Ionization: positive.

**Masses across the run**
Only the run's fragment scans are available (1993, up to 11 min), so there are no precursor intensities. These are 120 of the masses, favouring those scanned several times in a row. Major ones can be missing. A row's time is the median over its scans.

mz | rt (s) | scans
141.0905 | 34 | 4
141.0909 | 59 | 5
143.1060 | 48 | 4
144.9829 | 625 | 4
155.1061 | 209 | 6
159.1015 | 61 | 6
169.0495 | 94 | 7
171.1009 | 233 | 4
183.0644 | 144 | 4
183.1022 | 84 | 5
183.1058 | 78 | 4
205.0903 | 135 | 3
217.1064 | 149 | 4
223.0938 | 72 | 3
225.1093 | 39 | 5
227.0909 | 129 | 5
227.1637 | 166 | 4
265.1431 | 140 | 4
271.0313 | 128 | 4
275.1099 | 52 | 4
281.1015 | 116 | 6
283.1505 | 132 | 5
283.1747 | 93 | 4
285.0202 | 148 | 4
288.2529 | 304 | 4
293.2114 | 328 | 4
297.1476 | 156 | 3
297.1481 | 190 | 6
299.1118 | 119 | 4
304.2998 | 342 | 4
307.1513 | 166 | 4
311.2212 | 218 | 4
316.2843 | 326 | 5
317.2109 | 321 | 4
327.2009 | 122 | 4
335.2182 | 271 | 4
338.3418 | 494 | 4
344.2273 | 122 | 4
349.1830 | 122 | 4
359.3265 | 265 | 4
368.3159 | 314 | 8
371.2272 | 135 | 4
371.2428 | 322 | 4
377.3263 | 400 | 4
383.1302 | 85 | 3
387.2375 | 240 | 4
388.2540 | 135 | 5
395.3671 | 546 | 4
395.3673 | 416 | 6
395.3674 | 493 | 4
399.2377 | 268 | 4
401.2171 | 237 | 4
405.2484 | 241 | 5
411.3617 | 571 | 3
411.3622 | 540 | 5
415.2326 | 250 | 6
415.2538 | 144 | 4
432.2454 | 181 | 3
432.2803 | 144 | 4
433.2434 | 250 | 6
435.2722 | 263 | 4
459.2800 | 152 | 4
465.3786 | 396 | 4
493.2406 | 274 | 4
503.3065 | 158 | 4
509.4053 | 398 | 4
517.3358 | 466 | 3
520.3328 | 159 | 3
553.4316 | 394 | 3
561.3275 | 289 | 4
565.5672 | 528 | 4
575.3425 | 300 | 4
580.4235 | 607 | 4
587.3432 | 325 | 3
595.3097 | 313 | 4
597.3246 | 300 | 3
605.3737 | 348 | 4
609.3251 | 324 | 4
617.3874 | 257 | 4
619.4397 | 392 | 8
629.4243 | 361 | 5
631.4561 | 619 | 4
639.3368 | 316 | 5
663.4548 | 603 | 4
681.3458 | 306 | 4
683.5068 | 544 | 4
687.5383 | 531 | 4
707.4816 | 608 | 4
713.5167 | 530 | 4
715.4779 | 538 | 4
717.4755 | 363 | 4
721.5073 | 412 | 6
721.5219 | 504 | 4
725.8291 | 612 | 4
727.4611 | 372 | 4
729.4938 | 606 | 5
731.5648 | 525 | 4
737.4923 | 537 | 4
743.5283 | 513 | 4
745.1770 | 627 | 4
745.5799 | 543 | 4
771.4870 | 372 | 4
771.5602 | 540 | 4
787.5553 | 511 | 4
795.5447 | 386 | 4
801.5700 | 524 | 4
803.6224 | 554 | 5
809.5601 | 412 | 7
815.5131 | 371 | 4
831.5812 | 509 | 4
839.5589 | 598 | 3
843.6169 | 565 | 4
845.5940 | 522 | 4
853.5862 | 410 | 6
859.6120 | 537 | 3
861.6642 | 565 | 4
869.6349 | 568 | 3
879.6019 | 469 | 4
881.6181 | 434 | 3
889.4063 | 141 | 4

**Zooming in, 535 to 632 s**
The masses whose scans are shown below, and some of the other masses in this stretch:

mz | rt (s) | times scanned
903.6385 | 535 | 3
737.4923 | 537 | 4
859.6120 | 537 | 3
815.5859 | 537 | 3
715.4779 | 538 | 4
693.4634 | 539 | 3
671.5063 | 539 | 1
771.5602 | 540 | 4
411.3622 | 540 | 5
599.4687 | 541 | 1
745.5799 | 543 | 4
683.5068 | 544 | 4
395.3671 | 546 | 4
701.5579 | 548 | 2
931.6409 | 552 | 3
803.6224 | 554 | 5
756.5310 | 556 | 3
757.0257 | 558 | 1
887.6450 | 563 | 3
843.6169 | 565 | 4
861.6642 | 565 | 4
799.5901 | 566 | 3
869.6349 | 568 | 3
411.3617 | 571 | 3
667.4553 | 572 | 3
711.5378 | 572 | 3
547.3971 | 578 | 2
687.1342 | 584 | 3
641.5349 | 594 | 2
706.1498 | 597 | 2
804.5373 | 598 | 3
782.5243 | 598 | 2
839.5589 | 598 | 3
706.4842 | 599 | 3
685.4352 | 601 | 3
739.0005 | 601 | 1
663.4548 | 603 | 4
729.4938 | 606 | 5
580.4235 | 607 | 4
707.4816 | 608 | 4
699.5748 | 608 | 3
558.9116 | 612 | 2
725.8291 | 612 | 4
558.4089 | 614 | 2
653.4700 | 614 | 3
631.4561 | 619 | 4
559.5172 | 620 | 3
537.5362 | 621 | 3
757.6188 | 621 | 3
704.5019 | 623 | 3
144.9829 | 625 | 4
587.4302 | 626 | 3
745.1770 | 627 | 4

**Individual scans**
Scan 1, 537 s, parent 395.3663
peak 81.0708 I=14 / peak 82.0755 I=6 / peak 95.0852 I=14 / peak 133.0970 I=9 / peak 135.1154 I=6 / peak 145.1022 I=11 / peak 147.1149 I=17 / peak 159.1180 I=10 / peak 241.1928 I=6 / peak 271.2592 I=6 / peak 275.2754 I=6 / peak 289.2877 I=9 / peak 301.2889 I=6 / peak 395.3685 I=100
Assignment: Fragments with one fitting formula: 133.0970 C5H13N2O2+, 95.0852 C7H11+. No confident formula. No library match.

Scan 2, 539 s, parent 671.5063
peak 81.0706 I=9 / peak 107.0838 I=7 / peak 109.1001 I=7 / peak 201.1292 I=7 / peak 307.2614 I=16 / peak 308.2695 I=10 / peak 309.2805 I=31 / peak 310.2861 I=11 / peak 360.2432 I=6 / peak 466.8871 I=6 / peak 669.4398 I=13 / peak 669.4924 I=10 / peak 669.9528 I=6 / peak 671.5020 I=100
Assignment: Fragments with one fitting formula: 109.1001 C8H13+. No confident formula. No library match.

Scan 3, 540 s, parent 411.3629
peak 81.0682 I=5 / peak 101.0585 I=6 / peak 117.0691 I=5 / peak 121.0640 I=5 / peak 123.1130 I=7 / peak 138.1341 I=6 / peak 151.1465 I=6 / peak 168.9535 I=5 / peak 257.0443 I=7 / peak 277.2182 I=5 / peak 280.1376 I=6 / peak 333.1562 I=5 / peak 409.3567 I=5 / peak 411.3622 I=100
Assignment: Ion formula C29H47O+; adduct and structure open. This scan alone may not settle the call.

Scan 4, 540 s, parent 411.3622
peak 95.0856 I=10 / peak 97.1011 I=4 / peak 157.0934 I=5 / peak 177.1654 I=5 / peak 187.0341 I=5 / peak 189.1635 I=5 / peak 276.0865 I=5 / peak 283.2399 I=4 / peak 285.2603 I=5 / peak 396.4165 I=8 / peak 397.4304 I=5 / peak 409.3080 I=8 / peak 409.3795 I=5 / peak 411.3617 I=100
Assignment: Best ion formula, uncertain: C29H47O+.

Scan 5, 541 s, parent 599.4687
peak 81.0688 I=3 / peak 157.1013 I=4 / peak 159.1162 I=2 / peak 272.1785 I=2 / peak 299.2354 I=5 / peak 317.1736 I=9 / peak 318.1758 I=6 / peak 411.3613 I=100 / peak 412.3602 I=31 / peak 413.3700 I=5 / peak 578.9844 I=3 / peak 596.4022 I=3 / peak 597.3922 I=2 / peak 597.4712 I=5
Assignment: Ion formula C38H63O5+; adduct and structure open. This scan alone may not settle the call. Estimated probability 0.92.
Peak assignments: 157.1013 = C12H13+; 299.2354 = C21H31O+; 317.1736 = C19H25O4+; 411.3613 = C29H47O+

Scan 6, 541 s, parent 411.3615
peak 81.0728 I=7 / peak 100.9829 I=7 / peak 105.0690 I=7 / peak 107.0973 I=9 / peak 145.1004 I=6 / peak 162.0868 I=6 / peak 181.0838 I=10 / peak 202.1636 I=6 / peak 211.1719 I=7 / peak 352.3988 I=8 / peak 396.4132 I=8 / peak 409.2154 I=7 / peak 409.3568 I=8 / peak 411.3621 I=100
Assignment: Ion formula C29H47O+; adduct and structure open. This scan alone may not settle the call.

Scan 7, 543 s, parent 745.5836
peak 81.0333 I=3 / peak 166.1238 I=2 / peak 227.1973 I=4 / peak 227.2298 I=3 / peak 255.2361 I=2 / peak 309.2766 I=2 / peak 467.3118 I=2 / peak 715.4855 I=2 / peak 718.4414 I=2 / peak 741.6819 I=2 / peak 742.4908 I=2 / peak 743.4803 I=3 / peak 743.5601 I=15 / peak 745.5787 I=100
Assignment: Fragments with one fitting formula: 81.0333 C5H5O+. No confident formula. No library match.

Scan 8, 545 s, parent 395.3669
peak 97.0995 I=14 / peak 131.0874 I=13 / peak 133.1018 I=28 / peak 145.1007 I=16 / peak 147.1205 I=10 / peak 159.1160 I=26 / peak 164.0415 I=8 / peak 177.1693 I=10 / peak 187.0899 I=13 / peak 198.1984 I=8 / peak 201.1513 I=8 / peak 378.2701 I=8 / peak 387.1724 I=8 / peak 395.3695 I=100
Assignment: Fragments with one fitting formula: 159.1160 C12H15+, 145.1007 C11H13+. No confident formula. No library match.

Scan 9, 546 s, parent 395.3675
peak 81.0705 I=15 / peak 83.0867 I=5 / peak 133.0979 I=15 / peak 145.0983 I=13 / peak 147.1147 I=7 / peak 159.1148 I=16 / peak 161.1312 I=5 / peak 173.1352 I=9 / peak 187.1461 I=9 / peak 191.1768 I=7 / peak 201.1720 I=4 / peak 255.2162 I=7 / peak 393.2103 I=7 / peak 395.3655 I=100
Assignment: Best ion formula, uncertain: C29H47+.

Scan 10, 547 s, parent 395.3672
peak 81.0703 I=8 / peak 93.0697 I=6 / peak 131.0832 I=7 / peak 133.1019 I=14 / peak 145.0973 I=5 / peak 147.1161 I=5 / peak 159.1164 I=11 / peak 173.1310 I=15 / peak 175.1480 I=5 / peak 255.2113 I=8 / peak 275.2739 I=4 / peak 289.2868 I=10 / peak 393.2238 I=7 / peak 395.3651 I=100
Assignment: Ion formula C29H47+; adduct and structure open.

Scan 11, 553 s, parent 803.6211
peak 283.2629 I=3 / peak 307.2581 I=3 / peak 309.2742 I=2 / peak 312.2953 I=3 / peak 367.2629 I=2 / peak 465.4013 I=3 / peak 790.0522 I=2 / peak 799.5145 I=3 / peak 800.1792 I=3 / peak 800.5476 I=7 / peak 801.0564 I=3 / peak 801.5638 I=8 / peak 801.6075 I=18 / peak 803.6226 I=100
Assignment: No confident formula. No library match.

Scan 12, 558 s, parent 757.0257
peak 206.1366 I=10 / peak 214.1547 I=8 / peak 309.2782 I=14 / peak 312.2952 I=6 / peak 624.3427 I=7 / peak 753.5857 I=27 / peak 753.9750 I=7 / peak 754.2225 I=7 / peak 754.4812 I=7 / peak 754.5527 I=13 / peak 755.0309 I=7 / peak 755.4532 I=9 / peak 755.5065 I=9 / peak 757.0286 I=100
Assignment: No confident formula. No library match.

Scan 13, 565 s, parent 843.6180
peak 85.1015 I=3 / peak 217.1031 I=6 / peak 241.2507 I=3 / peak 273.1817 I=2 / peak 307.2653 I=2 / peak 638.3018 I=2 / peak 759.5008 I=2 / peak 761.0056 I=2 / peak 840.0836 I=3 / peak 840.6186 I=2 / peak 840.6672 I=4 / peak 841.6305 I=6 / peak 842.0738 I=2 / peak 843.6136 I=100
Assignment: Fragments with one fitting formula: 85.1015 C6H13+. No confident formula. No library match.

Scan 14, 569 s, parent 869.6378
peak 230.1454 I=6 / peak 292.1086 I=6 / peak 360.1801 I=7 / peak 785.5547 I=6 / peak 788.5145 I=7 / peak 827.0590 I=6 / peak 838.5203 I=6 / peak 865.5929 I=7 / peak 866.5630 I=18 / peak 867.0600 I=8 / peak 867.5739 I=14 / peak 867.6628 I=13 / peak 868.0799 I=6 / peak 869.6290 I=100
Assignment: No confident formula. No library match.

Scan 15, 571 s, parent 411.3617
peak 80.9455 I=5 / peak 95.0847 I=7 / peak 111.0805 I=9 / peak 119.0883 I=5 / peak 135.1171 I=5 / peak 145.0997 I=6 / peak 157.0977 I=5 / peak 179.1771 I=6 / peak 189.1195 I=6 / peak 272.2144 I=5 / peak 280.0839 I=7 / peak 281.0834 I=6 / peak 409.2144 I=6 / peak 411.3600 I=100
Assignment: Best ion formula, uncertain: C29H47O+.

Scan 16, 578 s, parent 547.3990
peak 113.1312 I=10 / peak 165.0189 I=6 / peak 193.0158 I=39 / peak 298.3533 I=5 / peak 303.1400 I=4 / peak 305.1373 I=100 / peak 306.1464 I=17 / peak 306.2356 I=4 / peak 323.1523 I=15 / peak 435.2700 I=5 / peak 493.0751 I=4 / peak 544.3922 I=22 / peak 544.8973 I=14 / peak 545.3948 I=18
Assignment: Likely formula C33H54O6 ([M+H]+, ion C33H55O6+). This scan alone may not settle the call. Estimated probability 0.89.
Candidates for C33H54O6 [M+H]+, with the chance of each: 28% trioctyl benzene-1,2,4-tricarboxylate, CCCCCCCCOC(=O)c1ccc(C(=O)OCCCCCCCC)c(C(=O)OCCCCCCCC)c1; 27% Tris(2-ethylhexyl)trimellitate, CCCCC(CC)COC(=O)c1ccc(C(=O)OCC(CC)CCCC)c(C(=O)OCC(CC)CCCC)c1; 45% none of these
Peak assignments: 113.1312 = C8H17+; 305.1373 = C17H21O5+; 306.1464 = C17H22O5+•

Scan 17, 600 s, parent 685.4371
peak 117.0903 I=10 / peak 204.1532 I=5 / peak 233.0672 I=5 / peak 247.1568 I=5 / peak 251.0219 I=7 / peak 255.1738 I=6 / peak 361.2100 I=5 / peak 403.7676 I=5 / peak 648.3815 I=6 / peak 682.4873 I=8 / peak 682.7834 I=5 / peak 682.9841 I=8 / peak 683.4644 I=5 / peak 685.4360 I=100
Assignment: Ion formula C42H63NaO4P+; adduct and structure open. This ion alone may not settle the call.

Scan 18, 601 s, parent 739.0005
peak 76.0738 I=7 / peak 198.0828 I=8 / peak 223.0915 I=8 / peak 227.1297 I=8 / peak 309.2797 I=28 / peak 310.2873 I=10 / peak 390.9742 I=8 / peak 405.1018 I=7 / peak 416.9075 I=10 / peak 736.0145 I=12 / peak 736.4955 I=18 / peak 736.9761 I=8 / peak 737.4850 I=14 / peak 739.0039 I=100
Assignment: No confident formula. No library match.

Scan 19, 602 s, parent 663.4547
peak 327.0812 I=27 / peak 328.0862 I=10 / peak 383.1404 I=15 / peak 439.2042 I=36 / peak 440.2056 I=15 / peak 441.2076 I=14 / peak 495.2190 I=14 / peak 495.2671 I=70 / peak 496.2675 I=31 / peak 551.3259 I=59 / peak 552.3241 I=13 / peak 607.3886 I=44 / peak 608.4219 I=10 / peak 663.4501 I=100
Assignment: Ion formula C42H64O4P+; adduct and structure open.

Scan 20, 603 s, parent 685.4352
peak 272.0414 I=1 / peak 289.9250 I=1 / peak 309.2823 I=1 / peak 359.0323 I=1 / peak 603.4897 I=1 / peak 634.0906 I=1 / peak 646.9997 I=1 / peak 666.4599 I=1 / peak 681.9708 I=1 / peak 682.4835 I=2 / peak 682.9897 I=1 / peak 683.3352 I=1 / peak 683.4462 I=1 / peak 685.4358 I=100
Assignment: Ion formula C42H63NaO4P+; adduct and structure open. This ion alone may not settle the call.

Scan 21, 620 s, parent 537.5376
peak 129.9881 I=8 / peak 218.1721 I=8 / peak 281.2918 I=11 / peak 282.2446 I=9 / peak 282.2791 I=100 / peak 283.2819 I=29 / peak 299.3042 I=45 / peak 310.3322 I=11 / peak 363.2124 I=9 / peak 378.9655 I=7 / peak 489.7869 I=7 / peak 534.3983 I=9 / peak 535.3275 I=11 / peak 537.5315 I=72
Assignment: [M+H]+ of C34H68N2O2; a weak lead is N-[2-(hexadecanoylamino)ethyl]hexadecanamide, CCCCCCCCCCCCCCCC(=O)NCCNC(=O)CCCCCCCCCCCCCCC or something close to it. This scan alone may not settle the call. Estimated probability 0.57.
Peak assignments: 282.2791 = C18H36NO+; 299.3042 = C18H39N2O+; 537.5315 = C34H69N2O2+ precursor

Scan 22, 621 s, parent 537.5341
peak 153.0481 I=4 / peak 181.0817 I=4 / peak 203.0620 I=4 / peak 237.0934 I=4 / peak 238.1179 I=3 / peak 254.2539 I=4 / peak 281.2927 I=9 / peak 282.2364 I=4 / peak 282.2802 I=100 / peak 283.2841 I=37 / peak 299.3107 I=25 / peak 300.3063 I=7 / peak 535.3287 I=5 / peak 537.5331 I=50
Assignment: Ion formula C34H69N2O2+; adduct and structure open. This scan alone may not settle the call.

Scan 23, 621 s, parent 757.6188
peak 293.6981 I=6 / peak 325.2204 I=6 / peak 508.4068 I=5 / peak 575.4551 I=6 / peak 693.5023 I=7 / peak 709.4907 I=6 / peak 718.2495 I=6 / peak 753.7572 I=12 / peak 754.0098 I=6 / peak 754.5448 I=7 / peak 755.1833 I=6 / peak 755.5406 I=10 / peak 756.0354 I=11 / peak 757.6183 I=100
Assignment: Best ion formula, uncertain: C43H86N2O6P+. This scan alone may not settle the call.

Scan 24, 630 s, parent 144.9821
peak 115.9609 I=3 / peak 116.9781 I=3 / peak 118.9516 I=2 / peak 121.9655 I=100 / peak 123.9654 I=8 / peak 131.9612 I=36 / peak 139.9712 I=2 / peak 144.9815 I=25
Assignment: Likely inorganic or metal-containing ion. Estimated probability 0.80.

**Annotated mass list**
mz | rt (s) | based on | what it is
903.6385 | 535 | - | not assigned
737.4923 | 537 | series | likely an ethoxylated polymer, one of a series with steps of C2H4O
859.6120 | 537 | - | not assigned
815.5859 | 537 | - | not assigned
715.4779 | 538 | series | likely an ethoxylated polymer, one of a series with steps of C2H4O
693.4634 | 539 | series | likely an ethoxylated polymer, one of a series with steps of C2H4O
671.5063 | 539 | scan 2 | not assigned
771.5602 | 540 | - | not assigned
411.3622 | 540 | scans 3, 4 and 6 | probably C29H47O+
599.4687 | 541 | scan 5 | probably C38H63O5+
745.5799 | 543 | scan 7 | not assigned
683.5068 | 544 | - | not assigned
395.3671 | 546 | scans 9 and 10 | tentatively C29H47+
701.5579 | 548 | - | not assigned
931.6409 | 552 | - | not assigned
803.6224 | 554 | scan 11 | not assigned
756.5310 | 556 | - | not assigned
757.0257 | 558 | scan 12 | not assigned
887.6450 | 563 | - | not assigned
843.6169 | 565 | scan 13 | not assigned
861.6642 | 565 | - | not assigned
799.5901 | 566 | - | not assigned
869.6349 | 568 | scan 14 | not assigned
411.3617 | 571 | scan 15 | tentatively C29H47O+
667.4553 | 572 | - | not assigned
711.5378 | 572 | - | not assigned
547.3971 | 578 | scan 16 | probably C33H54O6 [M+H]+
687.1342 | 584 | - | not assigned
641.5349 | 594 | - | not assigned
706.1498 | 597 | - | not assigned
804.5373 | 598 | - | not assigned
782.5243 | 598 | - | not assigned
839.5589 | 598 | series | likely an ethoxylated polymer, one of a series with steps of C2H4O
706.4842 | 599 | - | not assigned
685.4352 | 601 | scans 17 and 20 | probably C42H63NaO4P+
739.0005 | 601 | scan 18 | not assigned
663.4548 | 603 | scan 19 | probably C42H64O4P+, in a PEG-type series, so probably a contaminant
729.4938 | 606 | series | likely an ethoxylated polymer, one of a series with steps of C2H4O
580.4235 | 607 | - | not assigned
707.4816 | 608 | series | likely an ethoxylated polymer, one of a series with steps of C2H4O
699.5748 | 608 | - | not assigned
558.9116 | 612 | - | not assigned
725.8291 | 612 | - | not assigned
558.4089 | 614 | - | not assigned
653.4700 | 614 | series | likely an ethoxylated polymer, one of a series with steps of C2H4O
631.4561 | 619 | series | likely an ethoxylated polymer, one of a series with steps of C2H4O
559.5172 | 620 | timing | probably [M+Na]+ of the molecule that gives 537.5362 (tentatively N-[2-(hexadecanoylamino)ethyl]hexadecanamide or an isomer), usually a lab contaminant
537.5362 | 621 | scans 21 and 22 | tentatively N-[2-(hexadecanoylamino)ethyl]hexadecanamide or an isomer, C34H68N2O2 [M+H]+, usually a lab contaminant
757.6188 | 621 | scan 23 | tentatively C43H86N2O6P+
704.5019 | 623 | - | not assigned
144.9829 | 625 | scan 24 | probably an inorganic or metal-containing ion
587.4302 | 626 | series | likely an ethoxylated polymer, one of a series with steps of C2H4O
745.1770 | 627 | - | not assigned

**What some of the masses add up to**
- At 621 s, 2 masses probably come from one molecule, tentatively N-[2-(hexadecanoylamino)ethyl]hexadecanamide or an isomer (C34H68N2O2), usually a lab contaminant: 537.5362 [M+H]+ and 559.5172 [M+Na]+.